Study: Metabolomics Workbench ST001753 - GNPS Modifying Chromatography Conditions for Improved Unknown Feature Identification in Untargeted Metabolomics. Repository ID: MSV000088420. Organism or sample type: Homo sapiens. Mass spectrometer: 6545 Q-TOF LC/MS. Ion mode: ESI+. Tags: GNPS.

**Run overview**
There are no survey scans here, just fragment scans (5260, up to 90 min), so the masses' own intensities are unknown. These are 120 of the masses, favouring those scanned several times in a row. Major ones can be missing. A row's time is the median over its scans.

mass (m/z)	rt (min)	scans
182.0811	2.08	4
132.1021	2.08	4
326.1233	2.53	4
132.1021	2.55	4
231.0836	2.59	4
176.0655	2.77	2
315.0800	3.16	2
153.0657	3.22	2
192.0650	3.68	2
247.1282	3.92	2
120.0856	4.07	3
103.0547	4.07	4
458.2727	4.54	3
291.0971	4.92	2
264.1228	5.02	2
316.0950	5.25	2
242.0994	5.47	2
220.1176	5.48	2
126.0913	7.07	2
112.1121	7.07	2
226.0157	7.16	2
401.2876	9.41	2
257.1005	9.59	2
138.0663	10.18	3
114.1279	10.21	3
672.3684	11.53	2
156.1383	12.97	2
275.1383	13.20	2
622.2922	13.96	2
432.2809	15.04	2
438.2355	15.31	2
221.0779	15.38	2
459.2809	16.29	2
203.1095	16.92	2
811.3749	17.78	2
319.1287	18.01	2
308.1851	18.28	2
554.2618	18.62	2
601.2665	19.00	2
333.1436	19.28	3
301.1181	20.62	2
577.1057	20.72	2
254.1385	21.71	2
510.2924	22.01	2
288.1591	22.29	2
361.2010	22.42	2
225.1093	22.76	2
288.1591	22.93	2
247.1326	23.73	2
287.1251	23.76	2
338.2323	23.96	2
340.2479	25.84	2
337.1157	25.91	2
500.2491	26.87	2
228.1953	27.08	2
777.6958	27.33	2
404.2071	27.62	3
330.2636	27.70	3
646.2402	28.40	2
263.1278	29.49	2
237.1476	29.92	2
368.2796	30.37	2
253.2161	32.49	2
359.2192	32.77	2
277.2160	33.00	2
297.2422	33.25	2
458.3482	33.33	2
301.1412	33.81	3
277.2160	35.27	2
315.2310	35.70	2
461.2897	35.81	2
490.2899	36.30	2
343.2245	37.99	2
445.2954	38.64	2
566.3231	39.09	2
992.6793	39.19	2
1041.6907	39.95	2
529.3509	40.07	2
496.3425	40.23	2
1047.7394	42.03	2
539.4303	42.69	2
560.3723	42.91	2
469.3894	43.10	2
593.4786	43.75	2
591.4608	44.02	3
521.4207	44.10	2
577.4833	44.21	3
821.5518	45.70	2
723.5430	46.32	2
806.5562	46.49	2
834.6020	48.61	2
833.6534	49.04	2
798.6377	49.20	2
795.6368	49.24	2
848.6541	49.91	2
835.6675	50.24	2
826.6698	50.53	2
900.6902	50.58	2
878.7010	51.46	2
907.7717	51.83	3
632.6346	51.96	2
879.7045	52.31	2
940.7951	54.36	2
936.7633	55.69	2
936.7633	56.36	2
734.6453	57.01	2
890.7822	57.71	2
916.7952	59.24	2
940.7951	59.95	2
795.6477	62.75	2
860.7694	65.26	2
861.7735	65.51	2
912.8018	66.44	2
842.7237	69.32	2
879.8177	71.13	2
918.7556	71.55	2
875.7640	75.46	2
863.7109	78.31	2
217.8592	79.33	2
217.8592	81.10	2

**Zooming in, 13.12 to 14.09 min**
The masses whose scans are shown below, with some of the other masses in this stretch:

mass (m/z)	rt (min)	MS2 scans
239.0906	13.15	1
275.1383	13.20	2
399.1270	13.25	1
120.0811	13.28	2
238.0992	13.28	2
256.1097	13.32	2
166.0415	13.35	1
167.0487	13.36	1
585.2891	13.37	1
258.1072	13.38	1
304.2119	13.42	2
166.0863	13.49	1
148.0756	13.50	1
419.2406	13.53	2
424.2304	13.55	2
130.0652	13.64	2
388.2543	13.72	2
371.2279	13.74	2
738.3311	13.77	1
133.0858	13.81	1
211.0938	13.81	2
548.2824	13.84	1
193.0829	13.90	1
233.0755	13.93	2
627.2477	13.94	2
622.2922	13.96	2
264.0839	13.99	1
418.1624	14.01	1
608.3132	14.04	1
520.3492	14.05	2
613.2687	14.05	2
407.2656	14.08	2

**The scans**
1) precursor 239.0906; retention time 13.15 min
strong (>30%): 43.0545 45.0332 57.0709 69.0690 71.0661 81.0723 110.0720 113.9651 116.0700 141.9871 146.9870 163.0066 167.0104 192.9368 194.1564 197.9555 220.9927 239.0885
Fragments with one fitting formula: 116.0700 C5H10NO2+, 69.0690 C5H9+, 45.0332 C2H5O+, 43.0545 C3H7+.

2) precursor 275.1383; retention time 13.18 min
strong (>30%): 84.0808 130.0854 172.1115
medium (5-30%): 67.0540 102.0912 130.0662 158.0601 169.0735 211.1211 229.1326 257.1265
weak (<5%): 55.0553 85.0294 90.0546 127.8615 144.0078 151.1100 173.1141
Likely formula C15H18N2O3 ([M+H]+, ion C15H19N2O3+). Estimated probability 0.95.
Candidates for C15H18N2O3 [M+H]+, with the chance of each: CC(C)C(NCC(=O)c1c[nH]c2ccccc12)C(=O)O (in silico): 12%; something else: 88%
Annotated peaks: 229.1326: C14H17N2O+ loss of CH2O2; 172.1115: C12H14N+; 158.0601: C10H8NO+; 130.0854: C6H12NO2+; 102.0912: C5H12NO+; 84.0808: C5H10N+; 67.0540: C5H7+

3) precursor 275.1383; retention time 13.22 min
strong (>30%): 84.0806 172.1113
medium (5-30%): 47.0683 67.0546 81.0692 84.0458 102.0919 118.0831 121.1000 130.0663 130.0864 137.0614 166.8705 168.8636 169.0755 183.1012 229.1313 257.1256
Tentative composition C15H19N2O3+. Estimated probability 0.54.
Annotated peaks: 183.1012: C10H15O3+ loss of C5H4N2; 172.1113: C12H14N+; 169.0755: C11H9N2+; 130.0864: C6H12NO2+; 121.1000: C9H13+; 102.0919: C5H12NO+; 84.0806: C5H10N+; 81.0692: C6H9+; 67.0546: C5H7+

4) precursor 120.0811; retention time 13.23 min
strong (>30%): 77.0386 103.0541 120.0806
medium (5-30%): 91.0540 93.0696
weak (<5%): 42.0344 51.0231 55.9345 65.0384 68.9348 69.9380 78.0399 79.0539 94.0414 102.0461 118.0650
Composition C8H10N+; not identified further. Estimated probability 1.00.
Annotated peaks: 120.0806: C8H10N+ (precursor); 103.0541: C8H7+ loss of NH3; 93.0696: C7H9+ loss of HCN; 91.0540: C7H7+ loss of CH3N; 77.0386: C6H5+ loss of C2H5N

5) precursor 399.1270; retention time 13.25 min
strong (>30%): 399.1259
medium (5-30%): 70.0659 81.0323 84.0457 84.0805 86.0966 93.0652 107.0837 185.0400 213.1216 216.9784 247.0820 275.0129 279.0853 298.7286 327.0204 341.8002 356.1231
Fragments with one fitting formula: 86.0966 C5H12N+, 84.0805 C5H10N+. Often a marker: 86.0966 (leucine or isoleucine immonium), 84.0805 (lysine or pipecolate immonium); isomers are possible.

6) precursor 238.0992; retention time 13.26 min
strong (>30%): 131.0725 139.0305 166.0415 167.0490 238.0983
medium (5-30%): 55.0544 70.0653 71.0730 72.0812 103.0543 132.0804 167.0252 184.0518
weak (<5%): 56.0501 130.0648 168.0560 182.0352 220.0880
Composition C13H17ClNO+; not identified further. Estimated probability 1.00. Likely class: Oxazinanes.
Annotated peaks: 238.0983: C13H17ClNO+ (precursor); 220.0880: C13H15ClN+ loss of H2O; 184.0518: C9H11ClNO+ loss of C4H6; 167.0490: C9H10ClN+•; 167.0252: C9H8ClO+ loss of C4H9N; 166.0415: C9H9ClN+ loss of C4H8O; 139.0305: C8H8Cl+ loss of C5H9NO; 132.0804: C9H10N+; 131.0725: C9H9N+•; 130.0648: C9H8N+; 103.0543: C8H7+; 72.0812: C4H10N+; 70.0653: C4H8N+; 56.0501: C3H6N+; 55.0544: C4H7+

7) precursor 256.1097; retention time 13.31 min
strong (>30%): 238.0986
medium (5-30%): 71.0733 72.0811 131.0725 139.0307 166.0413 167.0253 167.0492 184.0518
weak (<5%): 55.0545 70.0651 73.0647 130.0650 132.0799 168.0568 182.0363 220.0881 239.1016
Neutral formula C13H18ClNO2 ([M+H]+); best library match Radafaxine, SMILES CC1NC(C)(C)COC1(O)c1cccc(Cl)c1. Class: Oxazinanes.
Annotated peaks: 238.0986: C13H17ClNO+ loss of H2O; 220.0881: C13H15ClN+ loss of 2 H2O; 184.0518: C9H11ClNO+ loss of C4H8O; 182.0363: C9H9ClNO+ loss of C4H10O; 167.0492: C9H10ClN+•; 167.0253: C9H8ClO+ loss of C4H11NO; 166.0413: C9H9ClN+ loss of C4H10O2; 139.0307: C8H8Cl+; 132.0799: C9H10N+; 131.0725: C9H9N+•; 130.0650: C9H8N+; 72.0811: C4H10N+; 70.0651: C4H8N+; 55.0545: C4H7+

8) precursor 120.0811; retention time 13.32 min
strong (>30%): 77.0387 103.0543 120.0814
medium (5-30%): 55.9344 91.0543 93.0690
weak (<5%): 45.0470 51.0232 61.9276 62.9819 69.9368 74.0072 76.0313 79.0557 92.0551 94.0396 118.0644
Composition C8H10N+; not identified further. Estimated probability 1.00.
Annotated peaks: 120.0814: C8H10N+ (precursor); 103.0543: C8H7+ loss of NH3; 93.0690: C7H9+ loss of HCN; 91.0543: C7H7+ loss of CH3N; 77.0387: C6H5+ loss of C2H5N

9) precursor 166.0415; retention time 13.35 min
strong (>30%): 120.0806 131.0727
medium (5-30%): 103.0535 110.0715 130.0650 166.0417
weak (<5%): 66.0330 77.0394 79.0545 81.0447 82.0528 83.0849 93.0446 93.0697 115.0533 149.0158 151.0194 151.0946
Tentative composition C9H9ClN+. Possibly formed in the source. Estimated probability 0.58.
Annotated peaks: 166.0417: C9H9ClN+ (precursor); 131.0727: C9H9N+•; 130.0650: C9H8N+ loss of HCl; 103.0535: C8H7+ loss of CH2ClN; 79.0545: C6H7+ loss of C3H2ClN

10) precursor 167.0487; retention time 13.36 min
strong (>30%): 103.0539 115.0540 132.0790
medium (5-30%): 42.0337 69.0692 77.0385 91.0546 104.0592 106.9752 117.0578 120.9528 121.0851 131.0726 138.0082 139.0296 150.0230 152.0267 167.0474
Tentative composition C12H7O+. Possibly formed in the source.

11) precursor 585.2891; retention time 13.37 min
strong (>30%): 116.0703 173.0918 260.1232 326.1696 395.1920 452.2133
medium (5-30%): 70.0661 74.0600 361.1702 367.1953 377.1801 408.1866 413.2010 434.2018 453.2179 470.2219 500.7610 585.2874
Tentative composition C25H41N6O10+. Estimated probability 0.58.
Annotated peaks: 585.2874: C25H41N6O10+ (precursor); 470.2219: C20H32N5O8+; 452.2133: C20H30N5O7+; 413.2010: C18H29N4O7+; 361.1702: C14H25N4O7+; 326.1696: C15H24N3O5+; 260.1232: C10H18N3O5+; 173.0918: C7H13N2O3+; 116.0703: C5H10NO2+; 74.0600: C3H8NO+

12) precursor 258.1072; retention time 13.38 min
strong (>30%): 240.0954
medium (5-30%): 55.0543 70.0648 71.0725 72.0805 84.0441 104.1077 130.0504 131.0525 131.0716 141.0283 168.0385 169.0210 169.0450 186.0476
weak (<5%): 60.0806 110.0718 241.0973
Mass differences fit H2O to 240.0954. Fragments with one fitting formula: 130.0504 C5H8NO3+, 84.0441 C4H6NO+, 72.0805 C4H10N+, 70.0648 C4H8N+, 55.0543 C4H7+.

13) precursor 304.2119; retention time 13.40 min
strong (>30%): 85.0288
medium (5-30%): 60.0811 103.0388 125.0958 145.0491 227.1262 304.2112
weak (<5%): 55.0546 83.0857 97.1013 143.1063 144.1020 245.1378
Lipid: CAR 8:0;O (C15H29NO5, [M+H]+). Only the carbons, unsaturation and extra oxygens of the chain are known.
Annotated peaks: 304.2112: C15H30NO5+ (precursor); 227.1262: C12H19O4+; 145.0491: C6H9O4+; 125.0958: C8H13O+; 103.0388: C4H7O3+; 97.1013: C7H13+; 85.0288: C4H5O2+; 60.0811: C3H10N+

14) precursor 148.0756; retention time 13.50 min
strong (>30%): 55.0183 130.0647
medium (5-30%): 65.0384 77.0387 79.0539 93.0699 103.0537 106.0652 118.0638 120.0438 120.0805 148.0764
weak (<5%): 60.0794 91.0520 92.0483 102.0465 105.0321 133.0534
Likely formula C9H9NO ([M+H]+, ion C9H10NO+). Estimated probability 0.72.
Annotated peaks: 148.0764: C9H10NO+ (precursor); 130.0647: C9H8N+ loss of H2O; 120.0805: C8H10N+ loss of CO; 120.0438: C7H6NO+ loss of C2H4; 106.0652: C7H8N+ loss of C2H2O; 103.0537: C8H7+ loss of CH3NO; 93.0699: C7H9+ loss of C2HNO; 92.0483: C6H6N+ loss of C3H4O; 79.0539: C6H7+ loss of C3H3NO; 77.0387: C6H5+ loss of C3H5NO; 65.0384: C5H5+ loss of C4H5NO; 55.0183: C3H3O+ loss of C6H7N

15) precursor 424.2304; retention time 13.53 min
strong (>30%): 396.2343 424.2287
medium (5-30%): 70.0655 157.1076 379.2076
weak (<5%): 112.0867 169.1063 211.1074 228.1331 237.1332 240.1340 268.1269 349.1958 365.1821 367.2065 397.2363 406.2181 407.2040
Likely formula C18H29N7O5 ([M+H]+, ion C18H30N7O5+). Estimated probability 0.99. Likely class: Carboxylic acids and derivatives.
Candidates for C18H29N7O5 [M+H]+, with the chance of each: N=C(N)NCCCC1NC(=O)C2CCCN2C(=O)C2CC(O)CN2C(=O)CNC1=O (in silico): 18%; N=C(N)NCCCC1NC(=O)C2CC(O)CN2C(=O)CNC(=O)C2CCCN2C1=O (in silico): 4%; something else: 78%
Annotated peaks: 424.2287: C18H30N7O5+ (precursor); 396.2343: C17H30N7O4+ loss of CO; 379.2076: C17H27N6O4+ loss of CH3NO; 367.2065: C16H27N6O4+ loss of C2H3NO; 365.1821: C17H25N4O5+ loss of CH5N3; 228.1331: C10H18N3O3+; 211.1074: C10H15N2O3+; 157.1076: C6H13N4O+; 112.0867: C5H10N3+; 70.0655: C4H8N+

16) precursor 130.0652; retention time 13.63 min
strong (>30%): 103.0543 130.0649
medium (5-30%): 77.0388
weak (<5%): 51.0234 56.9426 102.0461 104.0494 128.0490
Composition C9H8N+; not identified further. Estimated probability 1.00.
Annotated peaks: 130.0649: C9H8N+ (precursor); 104.0494: C7H6N+ loss of C2H2; 103.0543: C8H7+ loss of HCN; 77.0388: C6H5+ loss of C3H3N; 51.0234: C4H3+ loss of C5H5N

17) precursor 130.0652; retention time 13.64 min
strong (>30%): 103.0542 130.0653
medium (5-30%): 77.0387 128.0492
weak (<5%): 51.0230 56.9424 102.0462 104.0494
Composition C9H8N+; not identified further. Estimated probability 1.00.
Annotated peaks: 130.0653: C9H8N+ (precursor); 103.0542: C8H7+ loss of HCN; 77.0387: C6H5+ loss of C3H3N

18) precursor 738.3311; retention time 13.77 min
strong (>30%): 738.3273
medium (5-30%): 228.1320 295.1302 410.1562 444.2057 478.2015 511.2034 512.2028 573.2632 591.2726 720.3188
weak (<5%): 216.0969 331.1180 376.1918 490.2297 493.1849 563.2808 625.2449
Likely formula C32H47N7O13 ([M+H]+, ion C32H48N7O13+). Estimated probability 0.80.
Candidates for C32H47N7O13 [M+H]+, with the chance of each: CCC(C)C(N)C(=O)NC(CC(N)=O)C(=O)NC(C(=O)NC(CC(=O)O)C(=O)NC(Cc1ccccc1)C(=O)NC(CCC(=O)O)C(=O)O)C(C)O (in silico): 8%; CC(C)CC(N)C(=O)NC(CC(N)=O)C(=O)NC(C(=O)NC(CC(=O)O)C(=O)NC(Cc1ccccc1)C(=O)NC(CCC(=O)O)C(=O)O)C(C)O (in silico): 4%; something else: 88%
Annotated peaks: 738.3273: C32H48N7O13+ (precursor); 720.3188: C32H46N7O12+ loss of H2O; 625.2449: C26H37N6O12+; 591.2726: C26H43N2O13+; 512.2028: C26H30N3O8+; 511.2034: C22H31N4O10+; 490.2297: C23H32N5O7+; 295.1302: C15H15N6O+; 228.1320: C8H16N6O2+•; 216.0969: C8H14N3O4+

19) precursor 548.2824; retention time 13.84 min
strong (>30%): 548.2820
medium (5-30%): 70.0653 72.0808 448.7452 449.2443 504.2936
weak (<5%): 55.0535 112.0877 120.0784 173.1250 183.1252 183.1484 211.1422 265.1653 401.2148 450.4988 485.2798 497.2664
Fragments with one fitting formula: 72.0808 C4H10N+, 70.0653 C4H8N+, 55.0535 C4H7+. Often a marker: 70.0653 (proline immonium); isomers are possible.

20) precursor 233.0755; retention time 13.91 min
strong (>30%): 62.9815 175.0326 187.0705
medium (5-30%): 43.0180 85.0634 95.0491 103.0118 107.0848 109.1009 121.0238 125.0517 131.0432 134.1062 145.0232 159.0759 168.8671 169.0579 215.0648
Mass differences fit H2O to 215.0648, CH2O2 to 187.0705, CH2O2 + H2O to 169.0579. Fragments with one fitting formula: 159.0759 C6H11N2O3+, 107.0848 C8H11+, 95.0491 C6H7O+, 43.0180 C2H3O+.

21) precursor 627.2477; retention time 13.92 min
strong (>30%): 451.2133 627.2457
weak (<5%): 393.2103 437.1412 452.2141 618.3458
Likely formula C24H44O17 ([M+Na]+, ion C24H44NaO17+). This ion alone may not settle the call. Estimated probability 0.74.
Annotated peaks: 627.2457: C24H44NaO17+ (precursor); 451.2133: C18H36NaO11+

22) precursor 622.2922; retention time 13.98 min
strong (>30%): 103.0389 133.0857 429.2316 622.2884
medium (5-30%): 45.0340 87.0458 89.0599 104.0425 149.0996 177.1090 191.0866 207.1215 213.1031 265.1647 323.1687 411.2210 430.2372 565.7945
Appears at about the same time as scan 21, and the two masses fit one molecule, C24H44O17, as [M+Na]+ there and [M+NH4]+ here. So this ion is probably C24H48NO17+.
Candidates for C24H44O17 [M+NH4]+, with the chance of each: O=C(COCCOCCOCCOCCOCCOCCOCCOCCO)OC1OC(C(=O)O)C(O)C(O)C1O (in silico): 17%; something else: 83%
Annotated peaks: 622.2884: C24H48NO17+ (precursor); 429.2316: C18H37O11+; 411.2210: C18H35O10+; 323.1687: C14H27O8+; 265.1647: C12H25O6+; 207.1215: C9H19O5+; 133.0857: C6H13O3+; 103.0389: C4H7O3+; 89.0599: C4H9O2+; 45.0340: C2H5O+

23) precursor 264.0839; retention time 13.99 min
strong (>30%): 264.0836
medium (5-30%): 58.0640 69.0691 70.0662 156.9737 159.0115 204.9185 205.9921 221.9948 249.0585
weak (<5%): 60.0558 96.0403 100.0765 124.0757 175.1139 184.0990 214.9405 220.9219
Fragments with one fitting formula: 124.0757 C7H10NO+, 69.0691 C5H9+.

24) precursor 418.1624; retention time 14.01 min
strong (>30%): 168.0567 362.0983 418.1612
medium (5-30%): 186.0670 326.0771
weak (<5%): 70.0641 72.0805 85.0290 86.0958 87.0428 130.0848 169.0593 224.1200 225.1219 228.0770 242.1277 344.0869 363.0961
[M+H]+ of C19H28ClNO7; probably CC(NC(C)(C)C)C(OC1OC(C(=O)O)C(O)C(O)C1O)c1cccc(Cl)c1 or a near isomer. Estimated probability 0.71. Likely class: Organooxygen compounds.
Annotated peaks: 418.1612: C19H29ClNO7+ (precursor); 362.0983: C15H21ClNO7+ loss of C4H8; 224.1200: C13H19ClN+; 186.0670: C9H13ClNO+; 168.0567: C9H11ClN+

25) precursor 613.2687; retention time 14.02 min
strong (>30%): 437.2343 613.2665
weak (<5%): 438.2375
Likely formula C24H46O16 ([M+Na]+, ion C24H46NaO16+). Estimated probability 0.87. Likely class: Organooxygen compounds. This ion alone may not settle the call.
Annotated peaks: 613.2665: C24H46NaO16+ (precursor); 437.2343: C18H38NaO10+

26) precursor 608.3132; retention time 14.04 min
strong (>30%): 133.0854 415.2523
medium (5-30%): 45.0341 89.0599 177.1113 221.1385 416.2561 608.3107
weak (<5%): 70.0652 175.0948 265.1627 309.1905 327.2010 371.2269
Elutes with scan 25, and the two masses fit one molecule, C24H46O16, as [M+Na]+ there and [M+NH4]+ here. That would make the ion C24H50NO16+.
Candidates for C24H46O16 [M+NH4]+, with the chance of each: O=C(O)C1OC(OCCOCCOCCOCCOCCOCCOCCOCCOCCO)C(O)C(O)C1O (in silico): 18%; something else: 82%
Annotated peaks: 608.3107: C24H50NO16+ (precursor); 415.2523: C18H39O10+; 327.2010: C14H31O8+; 309.1905: C14H29O7+; 221.1385: C10H21O5+; 177.1113: C8H17O4+; 133.0854: C6H13O3+; 89.0599: C4H9O2+; 45.0341: C2H5O+

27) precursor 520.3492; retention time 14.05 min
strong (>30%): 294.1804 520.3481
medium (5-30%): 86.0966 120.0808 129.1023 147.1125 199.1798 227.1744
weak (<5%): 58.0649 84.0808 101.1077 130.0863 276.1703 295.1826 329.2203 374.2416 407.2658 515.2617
Likely formula C27H45N5O5 ([M+H]+, ion C27H46N5O5+). Estimated probability 1.00.
Candidates for C27H45N5O5 [M+H]+, with the chance of each: CCCCC(N)C(=O)NC(CC(C)C)C(=O)NC(Cc1ccccc1)C(=O)NC(CCCCN)C(=O)O: 5%; CCC(C)C(N)C(=O)NC(CC(C)C)C(=O)NC(Cc1ccccc1)C(=O)NC(CCCCN)C(=O)O (in silico): 5%; CCC(C)C(N)C(=O)NC(C(=O)NC(Cc1ccccc1)C(=O)NC(CCCCN)C(=O)O)C(C)CC (in silico): 3%; CC(C)CC(N)C(=O)NC(CC(C)C)C(=O)NC(Cc1ccccc1)C(=O)NC(CCCCN)C(=O)O (in silico): 3%; CCC(C)C(NC(=O)C(N)CC(C)C)C(=O)NC(Cc1ccccc1)C(=O)NC(CCCCN)C(=O)O (in silico): 3%; something else: 81%
Annotated peaks: 520.3481: C27H46N5O5+ (precursor); 374.2416: C21H32N3O3+; 294.1804: C15H24N3O3+; 276.1703: C15H22N3O2+; 227.1744: C12H23N2O2+; 199.1798: C11H23N2O+; 147.1125: C6H15N2O2+; 130.0863: C6H12NO2+; 129.1023: C6H13N2O+; 120.0808: C8H10N+; 86.0966: C5H12N+; 84.0808: C5H10N+; 58.0649: C3H8N+

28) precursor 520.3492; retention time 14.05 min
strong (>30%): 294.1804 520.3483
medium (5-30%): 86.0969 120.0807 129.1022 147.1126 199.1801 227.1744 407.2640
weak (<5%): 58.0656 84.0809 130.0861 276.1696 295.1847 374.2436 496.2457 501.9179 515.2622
Likely formula C27H45N5O5 ([M+H]+, ion C27H46N5O5+). Estimated probability 1.00. Likely class: Polypeptides.
Candidates for C27H45N5O5 [M+H]+, with the chance of each: CCCCC(N)C(=O)NC(CC(C)C)C(=O)NC(Cc1ccccc1)C(=O)NC(CCCCN)C(=O)O: 5%; CCC(C)C(N)C(=O)NC(CC(C)C)C(=O)NC(Cc1ccccc1)C(=O)NC(CCCCN)C(=O)O (in silico): 5%; CCC(C)C(N)C(=O)NC(C(=O)NC(Cc1ccccc1)C(=O)NC(CCCCN)C(=O)O)C(C)CC (in silico): 3%; CC(C)CC(N)C(=O)NC(CC(C)C)C(=O)NC(Cc1ccccc1)C(=O)NC(CCCCN)C(=O)O (in silico): 3%; CCC(C)C(NC(=O)C(N)CC(C)C)C(=O)NC(Cc1ccccc1)C(=O)NC(CCCCN)C(=O)O (in silico): 3%; something else: 81%
Annotated peaks: 520.3483: C27H46N5O5+ (precursor); 407.2640: C21H35N4O4+; 374.2436: C21H32N3O3+; 294.1804: C15H24N3O3+; 276.1696: C15H22N3O2+; 227.1744: C12H23N2O2+; 199.1801: C11H23N2O+; 147.1126: C6H15N2O2+; 130.0861: C6H12NO2+; 129.1022: C6H13N2O+; 120.0807: C8H10N+; 86.0969: C5H12N+; 84.0809: C5H10N+; 58.0656: C3H8N+

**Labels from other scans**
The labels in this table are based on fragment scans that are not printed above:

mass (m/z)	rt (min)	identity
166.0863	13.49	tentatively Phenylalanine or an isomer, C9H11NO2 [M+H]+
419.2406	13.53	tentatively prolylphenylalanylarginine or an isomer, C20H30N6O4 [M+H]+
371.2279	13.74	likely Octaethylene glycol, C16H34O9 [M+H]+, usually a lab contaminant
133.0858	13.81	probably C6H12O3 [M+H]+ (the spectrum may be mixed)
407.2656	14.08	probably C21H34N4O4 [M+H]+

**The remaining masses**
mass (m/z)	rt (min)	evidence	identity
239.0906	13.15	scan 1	unlabelled
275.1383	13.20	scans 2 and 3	probably C15H18N2O3 [M+H]+
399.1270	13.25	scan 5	unlabelled
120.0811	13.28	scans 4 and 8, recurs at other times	C8H10N+ (perhaps background, or a peak's tail)
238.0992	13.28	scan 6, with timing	probably [M+H-H2O]+ of the molecule that gives 256.1097 (putatively Radafaxine)
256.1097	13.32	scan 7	putatively Radafaxine, C13H18ClNO2 [M+H]+
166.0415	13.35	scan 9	tentatively C9H9ClN+
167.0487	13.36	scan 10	tentatively C12H7O+
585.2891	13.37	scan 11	tentatively C25H41N6O10+
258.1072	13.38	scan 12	unlabelled
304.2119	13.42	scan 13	CAR 8:0;O, C15H29NO5 [M+H]+
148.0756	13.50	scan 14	probably C9H9NO [M+H]+
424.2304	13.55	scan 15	probably C18H29N7O5 [M+H]+
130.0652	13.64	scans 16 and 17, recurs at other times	C9H8N+ (perhaps background, or a peak's tail)
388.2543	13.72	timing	probably [M+NH4]+ of the molecule that gives 371.2279 (likely Octaethylene glycol), usually a lab contaminant
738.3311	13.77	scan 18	probably C32H47N7O13 [M+H]+
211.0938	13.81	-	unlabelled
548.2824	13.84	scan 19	unlabelled
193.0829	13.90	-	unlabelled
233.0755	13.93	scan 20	unlabelled
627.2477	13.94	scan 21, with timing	probably [M+Na]+ of the molecule that gives 622.2922 (C24H44O17)
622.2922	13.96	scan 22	probably C24H44O17 [M+NH4]+
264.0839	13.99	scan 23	unlabelled
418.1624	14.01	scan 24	likely CC(NC(C)(C)C)C(OC1OC(C(=O)O)C(O)C(O)C1O)c1cccc(Cl)c1 or an isomer, C19H28ClNO7 [M+H]+
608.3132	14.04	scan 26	probably C24H46O16 [M+NH4]+
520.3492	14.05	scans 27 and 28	probably C27H45N5O5 [M+H]+
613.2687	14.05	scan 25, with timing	probably [M+Na]+ of the molecule that gives 608.3132 (C24H46O16)

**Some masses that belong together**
- At 13.32 min, 2 masses probably come from one molecule, putatively Radafaxine (C13H18ClNO2): 256.1097 [M+H]+ and 238.0992 [M+H-H2O]+.
- At 13.74 min, 2 masses probably come from one molecule, likely Octaethylene glycol (C16H34O9), usually a lab contaminant: 371.2279 [M+H]+ and 388.2543 [M+NH4]+.
- At 13.96 min, 2 masses probably come from one molecule, C24H44O17: 622.2922 [M+NH4]+ and 627.2477 [M+Na]+.
- At 14.04 min, 2 masses probably come from one molecule, C24H46O16: 608.3132 [M+NH4]+ and 613.2687 [M+Na]+.